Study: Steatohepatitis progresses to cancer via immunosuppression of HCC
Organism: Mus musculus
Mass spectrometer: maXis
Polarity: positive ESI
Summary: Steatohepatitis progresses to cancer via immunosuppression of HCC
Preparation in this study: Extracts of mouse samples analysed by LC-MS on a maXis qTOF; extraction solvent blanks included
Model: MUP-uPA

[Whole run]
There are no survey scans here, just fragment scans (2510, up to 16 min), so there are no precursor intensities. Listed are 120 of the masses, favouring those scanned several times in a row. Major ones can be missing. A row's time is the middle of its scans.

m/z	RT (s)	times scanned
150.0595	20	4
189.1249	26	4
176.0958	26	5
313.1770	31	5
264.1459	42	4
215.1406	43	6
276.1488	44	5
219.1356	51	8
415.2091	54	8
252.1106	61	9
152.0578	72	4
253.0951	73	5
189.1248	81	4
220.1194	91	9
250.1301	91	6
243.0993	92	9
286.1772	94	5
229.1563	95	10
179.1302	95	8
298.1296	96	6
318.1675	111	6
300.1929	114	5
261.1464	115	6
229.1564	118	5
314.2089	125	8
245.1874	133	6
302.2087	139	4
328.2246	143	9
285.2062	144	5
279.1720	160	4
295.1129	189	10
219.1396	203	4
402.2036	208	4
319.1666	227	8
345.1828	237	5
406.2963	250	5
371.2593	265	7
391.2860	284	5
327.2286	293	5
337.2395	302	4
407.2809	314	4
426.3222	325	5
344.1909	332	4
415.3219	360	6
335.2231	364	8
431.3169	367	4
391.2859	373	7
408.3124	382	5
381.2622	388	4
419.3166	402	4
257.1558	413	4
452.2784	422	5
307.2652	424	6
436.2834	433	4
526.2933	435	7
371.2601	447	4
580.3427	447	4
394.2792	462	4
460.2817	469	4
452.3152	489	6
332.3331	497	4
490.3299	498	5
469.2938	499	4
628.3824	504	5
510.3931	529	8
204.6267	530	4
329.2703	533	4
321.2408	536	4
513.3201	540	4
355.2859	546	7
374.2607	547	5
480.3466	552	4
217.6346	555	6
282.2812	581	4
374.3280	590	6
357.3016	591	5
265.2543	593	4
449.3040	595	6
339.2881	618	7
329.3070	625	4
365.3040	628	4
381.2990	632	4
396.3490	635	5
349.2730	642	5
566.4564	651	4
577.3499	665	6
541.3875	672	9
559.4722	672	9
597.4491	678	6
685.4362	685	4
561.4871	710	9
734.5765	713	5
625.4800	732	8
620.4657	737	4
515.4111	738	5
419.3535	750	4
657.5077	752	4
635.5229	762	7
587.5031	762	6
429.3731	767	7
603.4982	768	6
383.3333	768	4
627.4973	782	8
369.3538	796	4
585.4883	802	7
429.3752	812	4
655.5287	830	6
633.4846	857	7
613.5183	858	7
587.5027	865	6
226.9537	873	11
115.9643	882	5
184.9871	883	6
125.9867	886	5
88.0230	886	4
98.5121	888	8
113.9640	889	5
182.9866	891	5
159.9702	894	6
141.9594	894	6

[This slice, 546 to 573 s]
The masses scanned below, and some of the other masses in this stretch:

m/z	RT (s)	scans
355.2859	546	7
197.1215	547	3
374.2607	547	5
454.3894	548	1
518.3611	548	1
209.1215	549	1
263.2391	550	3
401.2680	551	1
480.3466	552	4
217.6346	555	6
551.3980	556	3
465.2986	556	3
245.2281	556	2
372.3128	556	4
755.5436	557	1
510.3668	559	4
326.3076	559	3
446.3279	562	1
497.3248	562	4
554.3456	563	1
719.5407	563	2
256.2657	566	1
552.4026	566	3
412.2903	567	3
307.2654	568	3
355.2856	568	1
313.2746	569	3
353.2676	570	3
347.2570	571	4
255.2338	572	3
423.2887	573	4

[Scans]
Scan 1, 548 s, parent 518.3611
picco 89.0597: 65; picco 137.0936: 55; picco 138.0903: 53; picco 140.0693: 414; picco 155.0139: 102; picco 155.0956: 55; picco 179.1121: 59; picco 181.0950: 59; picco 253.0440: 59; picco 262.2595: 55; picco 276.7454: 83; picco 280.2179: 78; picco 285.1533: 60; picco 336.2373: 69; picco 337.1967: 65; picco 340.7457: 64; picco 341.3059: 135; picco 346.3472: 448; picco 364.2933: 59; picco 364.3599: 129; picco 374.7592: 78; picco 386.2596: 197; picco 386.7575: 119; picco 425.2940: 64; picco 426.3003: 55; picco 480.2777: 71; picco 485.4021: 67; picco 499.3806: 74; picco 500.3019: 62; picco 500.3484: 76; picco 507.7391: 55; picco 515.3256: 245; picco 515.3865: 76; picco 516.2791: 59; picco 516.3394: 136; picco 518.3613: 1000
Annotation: Ion formula probably C27H53NO6P+. The call may need more than this one scan.

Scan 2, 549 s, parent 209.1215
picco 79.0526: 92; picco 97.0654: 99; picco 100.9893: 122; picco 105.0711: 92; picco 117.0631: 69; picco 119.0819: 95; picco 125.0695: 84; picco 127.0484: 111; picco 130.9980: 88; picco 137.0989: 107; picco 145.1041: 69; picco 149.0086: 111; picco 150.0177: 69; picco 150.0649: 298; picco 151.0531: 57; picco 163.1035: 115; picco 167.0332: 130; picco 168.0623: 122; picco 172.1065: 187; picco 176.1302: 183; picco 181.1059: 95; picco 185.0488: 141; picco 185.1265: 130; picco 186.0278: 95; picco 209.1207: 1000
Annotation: Losses from the precursor: CH2O2 + H2O to 145.1041. Formula: undetermined. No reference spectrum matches.

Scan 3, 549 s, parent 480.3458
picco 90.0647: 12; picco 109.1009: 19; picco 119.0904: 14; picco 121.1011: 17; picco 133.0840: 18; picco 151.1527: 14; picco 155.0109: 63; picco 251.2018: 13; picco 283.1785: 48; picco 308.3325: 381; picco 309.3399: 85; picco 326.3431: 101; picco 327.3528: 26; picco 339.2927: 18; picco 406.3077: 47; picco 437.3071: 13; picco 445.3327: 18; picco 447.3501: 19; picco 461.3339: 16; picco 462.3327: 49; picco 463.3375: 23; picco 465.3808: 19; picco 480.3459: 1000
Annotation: C24H51NO6P+; most likely C24H50NO6P as [M+H]+. No structure assigned. Class: Glycerophospholipids.
Assigned peaks: 480.3459 C24H51NO6P+ precursor; 462.3327 C24H49NO5P+ (loss of H2O); 406.3077 C21H45NO4P+ (loss of C3H6O2); 339.2927 C21H39O3+; 326.3431 C21H44NO+ (loss of C3H7O5P); 308.3325 C21H42N+ (loss of C3H9O6P); 155.0109 C3H8O5P+; 121.1011 C9H13+; 109.1009 C8H13+
Structure candidates, most likely first: CCCCCCCCCCCCCCC=CC(C[N+](C)(C)C)OP(=O)(O)OCC(O)CO as [M+H]+ 0.05; CCCCCCCCC=CCCCCCCCCCNCCOP(=O)(O)OCC(O)CO as [M+H]+ (in silico) 0.05; not listed 0.90

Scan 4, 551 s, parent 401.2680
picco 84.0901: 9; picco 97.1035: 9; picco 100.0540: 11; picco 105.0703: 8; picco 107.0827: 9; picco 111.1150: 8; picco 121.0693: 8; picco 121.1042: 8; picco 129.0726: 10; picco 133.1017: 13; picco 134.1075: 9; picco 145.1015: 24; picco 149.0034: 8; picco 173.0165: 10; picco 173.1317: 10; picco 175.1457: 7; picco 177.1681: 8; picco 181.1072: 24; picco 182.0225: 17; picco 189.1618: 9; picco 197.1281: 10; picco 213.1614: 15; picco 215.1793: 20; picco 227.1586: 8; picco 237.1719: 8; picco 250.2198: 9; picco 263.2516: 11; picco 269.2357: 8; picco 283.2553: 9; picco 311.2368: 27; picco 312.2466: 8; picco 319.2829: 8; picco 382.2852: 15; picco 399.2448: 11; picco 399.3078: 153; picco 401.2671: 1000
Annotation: Ion formula probably C23H38NaO4+. A better scan would help confirm this.

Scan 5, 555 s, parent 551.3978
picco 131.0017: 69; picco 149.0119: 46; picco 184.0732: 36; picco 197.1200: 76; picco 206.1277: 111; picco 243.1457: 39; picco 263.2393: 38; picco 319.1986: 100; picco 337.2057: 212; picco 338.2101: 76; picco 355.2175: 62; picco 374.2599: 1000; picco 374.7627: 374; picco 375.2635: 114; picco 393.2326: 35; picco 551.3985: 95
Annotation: Ion formula probably C31H56N2O4P+. Another ion of the same compound would help confirm this.
Assigned peaks: 551.3985 C31H56N2O4P+ precursor; 355.2175 C18H32N2O3P+ (loss of C13H24O); 149.0119 C3H6N2O3P+

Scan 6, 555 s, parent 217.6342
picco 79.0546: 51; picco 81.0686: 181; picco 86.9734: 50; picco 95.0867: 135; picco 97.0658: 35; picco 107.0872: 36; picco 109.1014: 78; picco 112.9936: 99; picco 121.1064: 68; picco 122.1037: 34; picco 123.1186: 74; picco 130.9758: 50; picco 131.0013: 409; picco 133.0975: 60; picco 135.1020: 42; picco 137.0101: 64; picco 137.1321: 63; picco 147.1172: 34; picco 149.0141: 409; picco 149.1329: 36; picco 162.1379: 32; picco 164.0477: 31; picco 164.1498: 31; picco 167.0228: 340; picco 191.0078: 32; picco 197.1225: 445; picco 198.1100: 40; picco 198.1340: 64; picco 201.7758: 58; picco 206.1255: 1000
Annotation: Formula: undetermined. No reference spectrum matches.

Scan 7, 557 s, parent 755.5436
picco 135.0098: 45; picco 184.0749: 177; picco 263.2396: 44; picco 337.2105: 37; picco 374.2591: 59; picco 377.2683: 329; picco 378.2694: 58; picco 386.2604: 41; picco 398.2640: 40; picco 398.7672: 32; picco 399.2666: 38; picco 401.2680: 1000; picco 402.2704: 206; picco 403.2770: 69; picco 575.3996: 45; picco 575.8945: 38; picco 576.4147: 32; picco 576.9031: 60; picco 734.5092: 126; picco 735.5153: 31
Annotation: Ranked ion formulas (unconfirmed): C39H80O11P+ 0.39. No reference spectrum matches.

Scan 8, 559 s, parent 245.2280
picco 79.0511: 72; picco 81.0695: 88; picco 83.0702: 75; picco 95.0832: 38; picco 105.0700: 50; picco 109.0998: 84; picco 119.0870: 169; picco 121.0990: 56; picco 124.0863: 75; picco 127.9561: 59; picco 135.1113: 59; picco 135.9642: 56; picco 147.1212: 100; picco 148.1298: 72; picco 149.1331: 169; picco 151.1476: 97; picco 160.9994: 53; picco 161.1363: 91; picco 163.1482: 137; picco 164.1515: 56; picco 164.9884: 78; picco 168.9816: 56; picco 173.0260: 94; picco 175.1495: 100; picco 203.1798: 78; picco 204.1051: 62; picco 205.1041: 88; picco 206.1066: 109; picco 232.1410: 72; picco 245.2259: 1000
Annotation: Ion formula C18H29+; adduct and structure open. A better scan would help confirm this.

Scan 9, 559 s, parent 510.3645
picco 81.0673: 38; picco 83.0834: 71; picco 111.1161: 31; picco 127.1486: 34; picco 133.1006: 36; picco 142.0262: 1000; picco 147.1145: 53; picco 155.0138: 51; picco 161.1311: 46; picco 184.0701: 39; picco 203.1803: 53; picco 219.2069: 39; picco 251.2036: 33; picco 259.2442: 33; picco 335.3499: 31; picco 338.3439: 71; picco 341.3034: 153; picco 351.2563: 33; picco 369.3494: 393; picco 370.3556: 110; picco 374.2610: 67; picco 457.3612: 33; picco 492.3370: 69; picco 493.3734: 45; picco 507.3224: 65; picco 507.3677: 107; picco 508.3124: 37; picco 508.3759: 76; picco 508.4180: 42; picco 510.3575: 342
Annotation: Ion formula probably C29H52NO4S+. A better scan would help confirm this.
Assigned peaks: 510.3575 C29H52NO4S+ precursor; 369.3494 C27H45+ (loss of C2H7NO4S); 341.3034 C21H41O3+ (loss of C8H11NOS); 338.3439 C22H44NO+ (loss of C7H8O3S); 203.1803 C15H23+

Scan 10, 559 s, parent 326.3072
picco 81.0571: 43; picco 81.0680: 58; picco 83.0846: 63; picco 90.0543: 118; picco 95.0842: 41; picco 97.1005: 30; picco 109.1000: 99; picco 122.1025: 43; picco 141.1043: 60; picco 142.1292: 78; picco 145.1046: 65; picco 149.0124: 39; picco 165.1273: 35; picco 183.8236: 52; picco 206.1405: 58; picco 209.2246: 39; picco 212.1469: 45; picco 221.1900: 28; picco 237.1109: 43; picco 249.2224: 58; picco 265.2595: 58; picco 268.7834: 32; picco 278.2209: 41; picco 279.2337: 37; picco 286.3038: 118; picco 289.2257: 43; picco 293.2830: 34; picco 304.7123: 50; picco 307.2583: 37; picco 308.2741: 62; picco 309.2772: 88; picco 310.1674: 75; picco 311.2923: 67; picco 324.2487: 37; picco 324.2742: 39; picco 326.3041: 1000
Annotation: Ion formula probably C20H40NO2+.

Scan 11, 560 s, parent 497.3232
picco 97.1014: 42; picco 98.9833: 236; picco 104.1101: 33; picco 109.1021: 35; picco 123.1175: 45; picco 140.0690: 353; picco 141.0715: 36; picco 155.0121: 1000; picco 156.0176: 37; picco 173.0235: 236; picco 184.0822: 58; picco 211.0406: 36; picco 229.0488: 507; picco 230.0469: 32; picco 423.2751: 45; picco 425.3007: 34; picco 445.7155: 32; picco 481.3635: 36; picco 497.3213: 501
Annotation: Likely the lipid LPG O-18:1 (C24H49O8P, [M+H]+).
Assigned peaks: 497.3213 C24H50O8P+ precursor; 123.1175 C9H15+; 98.9833 H4O4P+; 97.1014 C7H13+

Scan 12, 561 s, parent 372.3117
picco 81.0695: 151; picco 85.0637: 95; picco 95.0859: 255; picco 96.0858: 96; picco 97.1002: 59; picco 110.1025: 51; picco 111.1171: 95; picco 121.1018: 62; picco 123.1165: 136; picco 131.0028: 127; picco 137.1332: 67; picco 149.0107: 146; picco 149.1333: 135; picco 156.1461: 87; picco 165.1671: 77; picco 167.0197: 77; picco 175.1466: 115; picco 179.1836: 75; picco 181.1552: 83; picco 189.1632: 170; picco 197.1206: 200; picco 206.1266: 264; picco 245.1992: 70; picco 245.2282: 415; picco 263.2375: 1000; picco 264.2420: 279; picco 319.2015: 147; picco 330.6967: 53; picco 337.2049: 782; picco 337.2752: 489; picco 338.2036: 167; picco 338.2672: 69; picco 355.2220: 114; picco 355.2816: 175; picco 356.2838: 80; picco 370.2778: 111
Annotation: C21H42NO4+; most likely C21H38O4 as [M+NH4]+. No structure assigned.
Assigned peaks: 338.2672 C20H36NO3+; 337.2752 C21H37O3+ (loss of H2O + NH3); 263.2375 C18H31O+; 245.2282 C18H29+; 189.1632 C14H21+; 149.1333 C11H17+; 137.1332 C10H17+; 123.1165 C9H15+; 121.1018 C9H13+; 111.1171 C8H15+; 97.1002 C7H13+; 95.0859 C7H11+; 85.0637 C5H9O+; 81.0695 C6H9+

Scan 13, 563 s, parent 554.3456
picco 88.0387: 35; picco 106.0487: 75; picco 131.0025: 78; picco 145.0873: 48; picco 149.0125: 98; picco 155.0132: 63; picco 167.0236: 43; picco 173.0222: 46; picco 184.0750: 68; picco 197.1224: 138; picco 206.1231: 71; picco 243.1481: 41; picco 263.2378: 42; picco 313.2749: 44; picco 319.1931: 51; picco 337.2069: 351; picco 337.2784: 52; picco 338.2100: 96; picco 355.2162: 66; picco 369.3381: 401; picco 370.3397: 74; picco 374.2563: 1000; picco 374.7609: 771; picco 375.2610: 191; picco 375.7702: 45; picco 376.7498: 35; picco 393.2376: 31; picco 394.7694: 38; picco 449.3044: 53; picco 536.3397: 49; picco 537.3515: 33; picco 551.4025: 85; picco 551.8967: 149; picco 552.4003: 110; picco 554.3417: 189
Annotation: C26H53NO9P+; most likely C26H52NO9P as [M+H]+. No structure assigned.

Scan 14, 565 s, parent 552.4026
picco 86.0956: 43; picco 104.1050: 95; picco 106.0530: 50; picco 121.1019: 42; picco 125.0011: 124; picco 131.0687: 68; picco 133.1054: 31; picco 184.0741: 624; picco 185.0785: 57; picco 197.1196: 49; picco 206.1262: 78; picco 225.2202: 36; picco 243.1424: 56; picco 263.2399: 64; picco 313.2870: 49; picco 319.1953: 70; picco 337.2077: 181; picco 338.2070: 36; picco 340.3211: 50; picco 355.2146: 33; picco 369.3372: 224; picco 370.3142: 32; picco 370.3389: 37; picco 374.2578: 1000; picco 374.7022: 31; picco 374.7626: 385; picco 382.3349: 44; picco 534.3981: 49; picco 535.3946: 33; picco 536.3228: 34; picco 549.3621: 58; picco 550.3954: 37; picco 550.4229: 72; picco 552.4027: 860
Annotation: Ion formula C28H59NO7P+; adduct and structure open.

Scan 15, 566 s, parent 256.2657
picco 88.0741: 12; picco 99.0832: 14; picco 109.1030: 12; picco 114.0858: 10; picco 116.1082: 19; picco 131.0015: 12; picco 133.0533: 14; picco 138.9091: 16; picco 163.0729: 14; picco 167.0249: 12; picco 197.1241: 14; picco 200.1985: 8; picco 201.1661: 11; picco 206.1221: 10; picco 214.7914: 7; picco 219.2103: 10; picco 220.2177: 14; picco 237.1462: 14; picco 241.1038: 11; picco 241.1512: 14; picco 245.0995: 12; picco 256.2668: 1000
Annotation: Ion formula probably C16H34NO+. A better scan would help confirm this.

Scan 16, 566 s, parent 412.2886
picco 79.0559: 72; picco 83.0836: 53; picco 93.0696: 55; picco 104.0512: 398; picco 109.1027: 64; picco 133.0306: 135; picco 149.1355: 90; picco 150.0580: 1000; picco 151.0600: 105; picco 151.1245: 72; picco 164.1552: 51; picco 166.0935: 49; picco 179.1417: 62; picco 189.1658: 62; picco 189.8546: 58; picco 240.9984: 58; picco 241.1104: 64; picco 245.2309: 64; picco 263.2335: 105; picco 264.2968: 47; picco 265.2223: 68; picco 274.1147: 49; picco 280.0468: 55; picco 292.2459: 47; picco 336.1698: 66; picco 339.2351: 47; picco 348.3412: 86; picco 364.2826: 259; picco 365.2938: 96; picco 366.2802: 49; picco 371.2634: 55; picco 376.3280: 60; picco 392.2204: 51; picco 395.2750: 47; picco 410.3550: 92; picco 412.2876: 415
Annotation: Likely the lipid FA 18:2 amide of methionine (C23H41NO3S, [M+H]+).
Assigned peaks: 412.2876 C23H42NO3S+ precursor; 371.2634 C21H39O3S+ (loss of C2H3N); 366.2802 C22H40NOS+ (loss of CH2O2); 364.2826 C22H38NO3+ (loss of CH4S); 339.2351 C20H35O2S+ (loss of C3H7NO); 245.2309 C15H33S+ (loss of C8H9NO3); 189.1658 C14H21+; 150.0580 C5H12NO2S+; 133.0306 C8H5O2+; 109.1027 C8H13+; 104.0512 C7H6N+; 93.0696 C7H9+; 79.0559 C6H7+

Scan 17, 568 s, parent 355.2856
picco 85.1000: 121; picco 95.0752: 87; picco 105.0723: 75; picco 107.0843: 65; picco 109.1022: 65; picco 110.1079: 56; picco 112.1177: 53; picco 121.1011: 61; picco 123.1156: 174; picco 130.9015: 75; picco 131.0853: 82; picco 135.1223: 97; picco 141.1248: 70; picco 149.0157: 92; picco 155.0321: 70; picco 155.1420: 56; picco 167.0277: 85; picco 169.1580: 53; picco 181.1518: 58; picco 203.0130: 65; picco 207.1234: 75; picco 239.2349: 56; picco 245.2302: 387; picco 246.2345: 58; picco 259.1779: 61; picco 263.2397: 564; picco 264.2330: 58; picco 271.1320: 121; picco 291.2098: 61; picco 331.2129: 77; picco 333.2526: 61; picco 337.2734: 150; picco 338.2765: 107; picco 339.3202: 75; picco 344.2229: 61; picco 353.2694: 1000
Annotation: Ion formula probably C21H39O4+.

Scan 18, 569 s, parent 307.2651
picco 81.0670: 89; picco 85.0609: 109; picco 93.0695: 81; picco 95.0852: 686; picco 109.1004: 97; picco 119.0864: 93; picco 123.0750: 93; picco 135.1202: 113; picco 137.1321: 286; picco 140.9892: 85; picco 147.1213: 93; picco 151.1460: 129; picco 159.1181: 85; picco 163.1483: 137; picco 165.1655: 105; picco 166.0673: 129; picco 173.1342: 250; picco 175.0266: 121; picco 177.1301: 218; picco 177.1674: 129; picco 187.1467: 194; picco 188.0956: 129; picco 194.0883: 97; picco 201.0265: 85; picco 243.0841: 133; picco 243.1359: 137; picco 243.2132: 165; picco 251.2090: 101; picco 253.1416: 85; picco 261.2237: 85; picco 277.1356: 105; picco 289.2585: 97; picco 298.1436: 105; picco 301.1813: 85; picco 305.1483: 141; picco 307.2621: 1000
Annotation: Tentatively the lipid FA 18:3 ethyl ester (C20H34O2, [M+H]+).

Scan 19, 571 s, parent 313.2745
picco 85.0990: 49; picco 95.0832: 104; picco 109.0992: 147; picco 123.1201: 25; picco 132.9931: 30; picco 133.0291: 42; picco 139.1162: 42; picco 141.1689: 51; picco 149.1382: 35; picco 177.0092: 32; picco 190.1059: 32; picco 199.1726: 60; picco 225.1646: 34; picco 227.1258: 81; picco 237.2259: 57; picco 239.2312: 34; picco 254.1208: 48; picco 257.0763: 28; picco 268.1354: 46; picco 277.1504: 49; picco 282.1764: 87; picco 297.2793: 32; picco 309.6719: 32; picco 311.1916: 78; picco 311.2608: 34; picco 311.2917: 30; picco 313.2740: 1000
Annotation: Ion formula probably C19H37O3+. A better scan would help confirm this.

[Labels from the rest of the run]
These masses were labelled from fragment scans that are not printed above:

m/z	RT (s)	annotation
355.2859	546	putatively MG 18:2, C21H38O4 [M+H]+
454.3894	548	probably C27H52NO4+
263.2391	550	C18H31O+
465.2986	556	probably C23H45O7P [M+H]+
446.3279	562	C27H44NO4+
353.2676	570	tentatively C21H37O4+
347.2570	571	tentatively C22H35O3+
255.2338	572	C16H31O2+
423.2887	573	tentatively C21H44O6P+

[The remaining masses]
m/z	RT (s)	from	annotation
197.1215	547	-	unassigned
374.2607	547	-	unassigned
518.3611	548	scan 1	tentatively C27H53NO6P+
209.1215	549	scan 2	unassigned
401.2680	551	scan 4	tentatively C23H38NaO4+
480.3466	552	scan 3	probably C24H50NO6P [M+H]+
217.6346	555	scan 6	unassigned
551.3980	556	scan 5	tentatively C31H56N2O4P+
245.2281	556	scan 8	probably C18H29+
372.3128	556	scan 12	probably C21H38O4 [M+NH4]+
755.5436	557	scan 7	unassigned
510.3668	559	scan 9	tentatively C29H52NO4S+
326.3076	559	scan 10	tentatively C20H40NO2+
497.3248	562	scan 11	likely LPG O-18:1, C24H49O8P [M+H]+
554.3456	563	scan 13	probably C26H52NO9P [M+H]+
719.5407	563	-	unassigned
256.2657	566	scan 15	tentatively C16H34NO+
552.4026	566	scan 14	probably C28H59NO7P+
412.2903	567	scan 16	likely FA 18:2 amide of methionine, C23H41NO3S [M+H]+
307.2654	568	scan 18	tentatively FA 18:3 ethyl ester, C20H34O2 [M+H]+
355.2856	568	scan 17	tentatively C21H39O4+
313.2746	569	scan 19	tentatively C19H37O3+